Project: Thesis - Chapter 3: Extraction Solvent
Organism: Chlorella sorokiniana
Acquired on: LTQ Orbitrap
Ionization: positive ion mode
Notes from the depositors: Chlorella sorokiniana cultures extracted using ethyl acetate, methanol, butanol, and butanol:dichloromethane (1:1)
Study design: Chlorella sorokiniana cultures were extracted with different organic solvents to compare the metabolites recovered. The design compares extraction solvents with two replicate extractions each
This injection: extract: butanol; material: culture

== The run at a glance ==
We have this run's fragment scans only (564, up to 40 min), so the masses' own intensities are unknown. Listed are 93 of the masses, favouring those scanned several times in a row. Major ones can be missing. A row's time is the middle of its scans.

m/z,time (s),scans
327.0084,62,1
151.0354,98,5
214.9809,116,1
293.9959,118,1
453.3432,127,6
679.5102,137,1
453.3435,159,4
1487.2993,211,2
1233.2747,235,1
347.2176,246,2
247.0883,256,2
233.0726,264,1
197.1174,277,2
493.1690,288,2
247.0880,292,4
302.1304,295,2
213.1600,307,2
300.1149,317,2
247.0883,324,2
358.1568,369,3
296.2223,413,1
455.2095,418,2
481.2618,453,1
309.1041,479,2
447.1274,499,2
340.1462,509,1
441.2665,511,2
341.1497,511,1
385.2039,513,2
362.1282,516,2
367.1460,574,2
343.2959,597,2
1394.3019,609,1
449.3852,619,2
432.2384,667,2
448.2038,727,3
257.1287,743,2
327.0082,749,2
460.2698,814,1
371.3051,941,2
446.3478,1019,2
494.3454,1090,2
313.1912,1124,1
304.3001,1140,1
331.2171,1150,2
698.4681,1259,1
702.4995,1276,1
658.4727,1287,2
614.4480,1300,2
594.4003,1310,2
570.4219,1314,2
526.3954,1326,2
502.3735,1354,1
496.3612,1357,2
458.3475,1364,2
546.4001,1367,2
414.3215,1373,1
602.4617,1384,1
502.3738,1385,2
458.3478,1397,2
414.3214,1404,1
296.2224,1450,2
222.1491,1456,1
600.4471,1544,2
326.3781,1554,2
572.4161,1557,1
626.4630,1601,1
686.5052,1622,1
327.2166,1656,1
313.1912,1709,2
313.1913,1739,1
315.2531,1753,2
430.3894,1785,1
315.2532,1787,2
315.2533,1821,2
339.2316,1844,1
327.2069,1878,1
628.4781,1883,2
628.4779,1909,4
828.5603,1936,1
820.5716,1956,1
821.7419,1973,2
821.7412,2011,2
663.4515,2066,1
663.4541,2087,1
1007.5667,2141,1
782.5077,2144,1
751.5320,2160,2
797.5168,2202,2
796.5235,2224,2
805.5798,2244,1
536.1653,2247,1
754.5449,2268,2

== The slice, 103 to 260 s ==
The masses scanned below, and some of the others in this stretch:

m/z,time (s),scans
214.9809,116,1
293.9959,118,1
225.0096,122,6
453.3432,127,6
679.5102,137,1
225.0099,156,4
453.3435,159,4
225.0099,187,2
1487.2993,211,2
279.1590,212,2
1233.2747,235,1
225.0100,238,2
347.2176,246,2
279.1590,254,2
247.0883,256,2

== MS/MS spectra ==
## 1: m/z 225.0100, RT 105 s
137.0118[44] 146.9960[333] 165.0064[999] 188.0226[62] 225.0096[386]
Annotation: Ion formula C7H10KN2O2S+; adduct and structure open.
Peak formulas, by exact mass: 137.0118: C4H6KN2O+ | 146.9960: C5H4KN2O+ | 165.0064: C5H6KN2O2+ | 225.0096: C7H10KN2O2S+ (precursor)

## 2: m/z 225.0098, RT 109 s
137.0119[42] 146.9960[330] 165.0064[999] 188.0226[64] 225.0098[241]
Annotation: Ion formula C7H10KN2O2S+; adduct and structure open.
Peak formulas, by exact mass: 137.0119: C4H6KN2O+ | 146.9960: C5H4KN2O+ | 165.0064: C5H6KN2O2+ | 225.0098: C7H10KN2O2S+ (precursor)

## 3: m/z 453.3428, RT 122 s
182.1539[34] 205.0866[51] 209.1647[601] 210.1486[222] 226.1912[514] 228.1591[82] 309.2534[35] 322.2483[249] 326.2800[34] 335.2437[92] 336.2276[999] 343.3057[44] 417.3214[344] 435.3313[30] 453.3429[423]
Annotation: Ion formula probably C24H45N4O4+.
Peak formulas, by exact mass: 205.0866: C12H13O3+ | 209.1647: C12H21N2O+ | 210.1486: C12H20NO2+ | 226.1912: C12H24N3O+ | 228.1591: C12H22NO3+ | 322.2483: C18H32N3O2+ | 335.2437: C18H31N4O2+ | 336.2276: C18H30N3O3+ | 417.3214: C24H41N4O2+ | 453.3429: C24H45N4O4+ (precursor)

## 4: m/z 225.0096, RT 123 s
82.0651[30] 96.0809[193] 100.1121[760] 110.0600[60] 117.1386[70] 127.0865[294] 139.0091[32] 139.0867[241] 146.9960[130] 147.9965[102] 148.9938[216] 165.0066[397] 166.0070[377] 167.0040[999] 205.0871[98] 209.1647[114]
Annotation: Ion formula probably C7H10KN2O2S+. This spectrum alone may not be enough to confirm it. Some main peaks are unassigned, so the spectrum may be mixed.

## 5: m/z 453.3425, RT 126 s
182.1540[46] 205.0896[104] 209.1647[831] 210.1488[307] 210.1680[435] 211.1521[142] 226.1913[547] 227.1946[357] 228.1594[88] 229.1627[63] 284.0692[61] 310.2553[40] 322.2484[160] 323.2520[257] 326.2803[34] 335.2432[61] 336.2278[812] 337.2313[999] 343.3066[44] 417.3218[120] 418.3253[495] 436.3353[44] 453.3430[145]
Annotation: Ion formula probably C24H45N4O4+. A better scan would help confirm this.
Peak formulas, by exact mass: 182.1540: C11H20NO+ | 205.0896: C15H11N+• | 209.1647: C12H21N2O+ | 210.1488: C12H20NO2+ | 226.1913: C12H24N3O+ | 228.1594: C12H22NO3+ | 322.2484: C18H32N3O2+ | 335.2432: C18H31N4O2+ | 336.2278: C18H30N3O3+ | 343.3066: C18H39N4O2+ | 417.3218: C24H41N4O2+ | 453.3430: C24H45N4O4+ (precursor)

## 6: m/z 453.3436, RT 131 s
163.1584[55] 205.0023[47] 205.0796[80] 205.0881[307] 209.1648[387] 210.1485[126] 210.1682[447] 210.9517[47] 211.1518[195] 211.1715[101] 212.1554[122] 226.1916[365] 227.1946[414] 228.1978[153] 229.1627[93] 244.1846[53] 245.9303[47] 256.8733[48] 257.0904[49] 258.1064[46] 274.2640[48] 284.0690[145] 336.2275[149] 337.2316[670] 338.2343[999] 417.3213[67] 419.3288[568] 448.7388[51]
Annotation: Ion formula probably C24H45N4O4+. A better scan would help confirm this.

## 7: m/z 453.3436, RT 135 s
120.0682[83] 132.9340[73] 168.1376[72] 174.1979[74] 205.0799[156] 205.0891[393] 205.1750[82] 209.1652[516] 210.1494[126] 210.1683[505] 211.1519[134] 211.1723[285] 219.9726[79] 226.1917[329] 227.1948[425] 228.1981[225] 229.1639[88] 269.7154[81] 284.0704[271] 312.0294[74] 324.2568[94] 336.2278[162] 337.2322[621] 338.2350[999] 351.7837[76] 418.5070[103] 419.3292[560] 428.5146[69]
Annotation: Ion formula probably C24H45N4O4+. A better scan would help confirm this. Some main peaks are unassigned, so the spectrum may be mixed.

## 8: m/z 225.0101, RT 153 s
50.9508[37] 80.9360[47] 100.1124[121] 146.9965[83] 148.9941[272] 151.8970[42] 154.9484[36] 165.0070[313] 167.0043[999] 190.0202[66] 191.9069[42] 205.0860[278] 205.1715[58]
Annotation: Probably not a sample metabolite as such: calcium adduct ion, CaC5H13O5S+.

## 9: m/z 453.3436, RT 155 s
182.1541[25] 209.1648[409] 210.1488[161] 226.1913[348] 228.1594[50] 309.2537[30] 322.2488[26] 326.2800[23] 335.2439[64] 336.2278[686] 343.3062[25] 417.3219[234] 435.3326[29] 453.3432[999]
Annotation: Ion formula probably C24H45N4O4+.
Peak formulas, by exact mass: 209.1648: C12H21N2O+ | 210.1488: C12H20NO2+ | 226.1913: C12H24N3O+ | 228.1594: C12H22NO3+ | 309.2537: C18H33N2O2+ | 335.2439: C18H31N4O2+ | 336.2278: C18H30N3O3+ | 417.3219: C24H41N4O2+ | 435.3326: C24H43N4O3+ | 453.3432: C24H45N4O4+ (precursor)

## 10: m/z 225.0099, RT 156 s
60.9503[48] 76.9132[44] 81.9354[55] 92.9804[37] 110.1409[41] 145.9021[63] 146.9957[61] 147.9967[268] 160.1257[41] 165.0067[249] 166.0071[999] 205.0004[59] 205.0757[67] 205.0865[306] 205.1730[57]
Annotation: Ion formula probably C7H10KN2O2S+. A better scan would help confirm this.

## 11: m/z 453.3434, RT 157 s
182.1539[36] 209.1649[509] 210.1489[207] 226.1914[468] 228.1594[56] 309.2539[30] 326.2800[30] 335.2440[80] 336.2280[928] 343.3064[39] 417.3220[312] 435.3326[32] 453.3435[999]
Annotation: Ion formula probably C24H45N4O4+.
Peak formulas, by exact mass: 209.1649: C12H21N2O+ | 210.1489: C12H20NO2+ | 226.1914: C12H24N3O+ | 228.1594: C12H22NO3+ | 335.2440: C18H31N4O2+ | 336.2280: C18H30N3O3+ | 343.3064: C18H39N4O2+ | 417.3220: C24H41N4O2+ | 453.3435: C24H45N4O4+ (precursor)

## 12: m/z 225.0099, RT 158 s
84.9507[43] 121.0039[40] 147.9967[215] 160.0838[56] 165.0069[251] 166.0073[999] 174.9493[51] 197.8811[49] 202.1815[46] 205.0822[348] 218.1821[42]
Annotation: Ion formula probably C7H10KN2O2S+. A better scan would help confirm this.

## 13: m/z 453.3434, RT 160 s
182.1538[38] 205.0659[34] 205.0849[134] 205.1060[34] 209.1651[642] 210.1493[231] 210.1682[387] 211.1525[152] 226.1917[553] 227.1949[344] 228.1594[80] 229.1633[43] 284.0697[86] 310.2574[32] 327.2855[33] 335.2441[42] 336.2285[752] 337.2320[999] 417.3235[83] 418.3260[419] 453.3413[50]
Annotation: Ion formula probably C24H45N4O4+. A better scan would help confirm this.
Peak formulas, by exact mass: 205.0849: C10H11N3O2+• | 209.1651: C12H21N2O+ | 210.1493: C12H20NO2+ | 226.1917: C12H24N3O+ | 228.1594: C12H22NO3+ | 335.2441: C18H31N4O2+ | 336.2285: C18H30N3O3+ | 417.3235: C24H41N4O2+ | 453.3413: C24H45N4O4+ (precursor)

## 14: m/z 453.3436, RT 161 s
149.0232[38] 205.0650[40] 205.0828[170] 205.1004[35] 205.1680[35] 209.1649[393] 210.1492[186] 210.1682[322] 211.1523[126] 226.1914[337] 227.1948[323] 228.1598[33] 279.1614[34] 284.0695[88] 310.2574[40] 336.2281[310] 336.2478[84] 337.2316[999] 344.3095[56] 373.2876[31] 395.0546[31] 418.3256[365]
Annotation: Ion formula probably C24H45N4O4+. A better scan would help confirm this. Some main peaks are unassigned, so the spectrum may be mixed.

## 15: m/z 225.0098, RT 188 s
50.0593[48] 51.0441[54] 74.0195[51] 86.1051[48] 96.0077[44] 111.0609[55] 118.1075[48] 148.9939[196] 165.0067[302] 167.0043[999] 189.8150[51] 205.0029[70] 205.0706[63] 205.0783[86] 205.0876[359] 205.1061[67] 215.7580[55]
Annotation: Probably not a sample metabolite as such: calcium adduct ion, CaC5H13O5S+.

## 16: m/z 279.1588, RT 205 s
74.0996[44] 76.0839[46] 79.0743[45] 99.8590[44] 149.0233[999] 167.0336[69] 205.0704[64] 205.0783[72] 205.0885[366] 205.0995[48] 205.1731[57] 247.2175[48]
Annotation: C16H23O4+; most likely C16H22O4 as [M+H]+. No structure assigned. A better scan would help confirm this.
Structure candidates for C16H22O4 [M+H]+, most likely first: Dibutyl phthalate, CCCCOC(=O)c1ccccc1C(=O)OCCCC, p=0.27 | Diisobutyl phthalate, CC(C)COC(=O)c1ccccc1C(=O)OCC(C)C, p=0.09 | di-sec-butyl phthalate, CCC(C)OC(=O)c1ccccc1C(=O)OC(C)CC, p=0.03 | MEHP, CCCCC(CC)COC(=O)c1ccccc1C(=O)O, p=0.03 | something else, p=0.58
Peak formulas, by exact mass: 149.0233: C8H5O3+ | 167.0336: C8H7O4+

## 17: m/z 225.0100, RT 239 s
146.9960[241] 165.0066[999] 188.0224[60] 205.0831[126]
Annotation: Not annotated.

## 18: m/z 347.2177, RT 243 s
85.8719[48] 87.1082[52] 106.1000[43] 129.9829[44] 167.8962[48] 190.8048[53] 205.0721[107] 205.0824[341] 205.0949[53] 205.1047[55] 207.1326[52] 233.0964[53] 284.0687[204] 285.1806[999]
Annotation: Tentative formulas, best first: C16H31N2O6+ 0.12.

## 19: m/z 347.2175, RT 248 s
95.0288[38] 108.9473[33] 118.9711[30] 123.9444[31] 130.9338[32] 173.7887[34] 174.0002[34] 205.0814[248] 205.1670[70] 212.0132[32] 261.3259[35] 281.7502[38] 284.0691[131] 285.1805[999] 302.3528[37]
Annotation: Tentative formulas, best first: C16H31N2O6+ 0.33.

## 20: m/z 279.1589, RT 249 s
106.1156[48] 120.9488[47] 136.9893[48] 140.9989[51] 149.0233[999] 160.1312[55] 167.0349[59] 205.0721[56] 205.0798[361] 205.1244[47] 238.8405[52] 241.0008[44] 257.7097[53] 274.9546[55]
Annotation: C16H23O4+; most likely C16H22O4 as [M+H]+. No structure assigned. Likely class: Benzene and substituted derivatives. A better scan would help confirm this.
Structure candidates for C16H22O4 [M+H]+, most likely first: Dibutyl phthalate, CCCCOC(=O)c1ccccc1C(=O)OCCCC, p=0.27 | Diisobutyl phthalate, CC(C)COC(=O)c1ccccc1C(=O)OCC(C)C, p=0.09 | di-sec-butyl phthalate, CCC(C)OC(=O)c1ccccc1C(=O)OC(C)CC, p=0.03 | MEHP, CCCCC(CC)COC(=O)c1ccccc1C(=O)O, p=0.03 | something else, p=0.58
Peak formulas, by exact mass: 149.0233: C8H5O3+ | 167.0349: C8H7O4+

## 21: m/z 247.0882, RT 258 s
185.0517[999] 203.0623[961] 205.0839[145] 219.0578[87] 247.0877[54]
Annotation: Tentative formulas, best first: C14H16O2P+ 0.82.

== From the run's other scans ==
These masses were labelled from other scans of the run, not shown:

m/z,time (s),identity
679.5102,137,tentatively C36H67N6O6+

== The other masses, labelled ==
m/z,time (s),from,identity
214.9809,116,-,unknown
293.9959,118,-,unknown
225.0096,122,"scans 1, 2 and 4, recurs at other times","C7H10KN2O2S+ (perhaps background, or a peak's tail)"
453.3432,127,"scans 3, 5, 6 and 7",tentatively C24H45N4O4+
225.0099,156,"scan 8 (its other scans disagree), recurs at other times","probably a calcium adduct ion (perhaps background, or a peak's tail)"
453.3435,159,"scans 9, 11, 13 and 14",tentatively C24H45N4O4+
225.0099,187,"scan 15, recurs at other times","probably a calcium adduct ion (perhaps background, or a peak's tail)"
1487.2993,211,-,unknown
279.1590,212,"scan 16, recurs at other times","probably C16H22O4 [M+H]+ (perhaps background, or a peak's tail)"
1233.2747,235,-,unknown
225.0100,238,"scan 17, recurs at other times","unknown (perhaps background, or a peak's tail)"
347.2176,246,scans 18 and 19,unknown
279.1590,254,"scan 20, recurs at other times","probably C16H22O4 [M+H]+ (perhaps background, or a peak's tail)"
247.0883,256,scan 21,unknown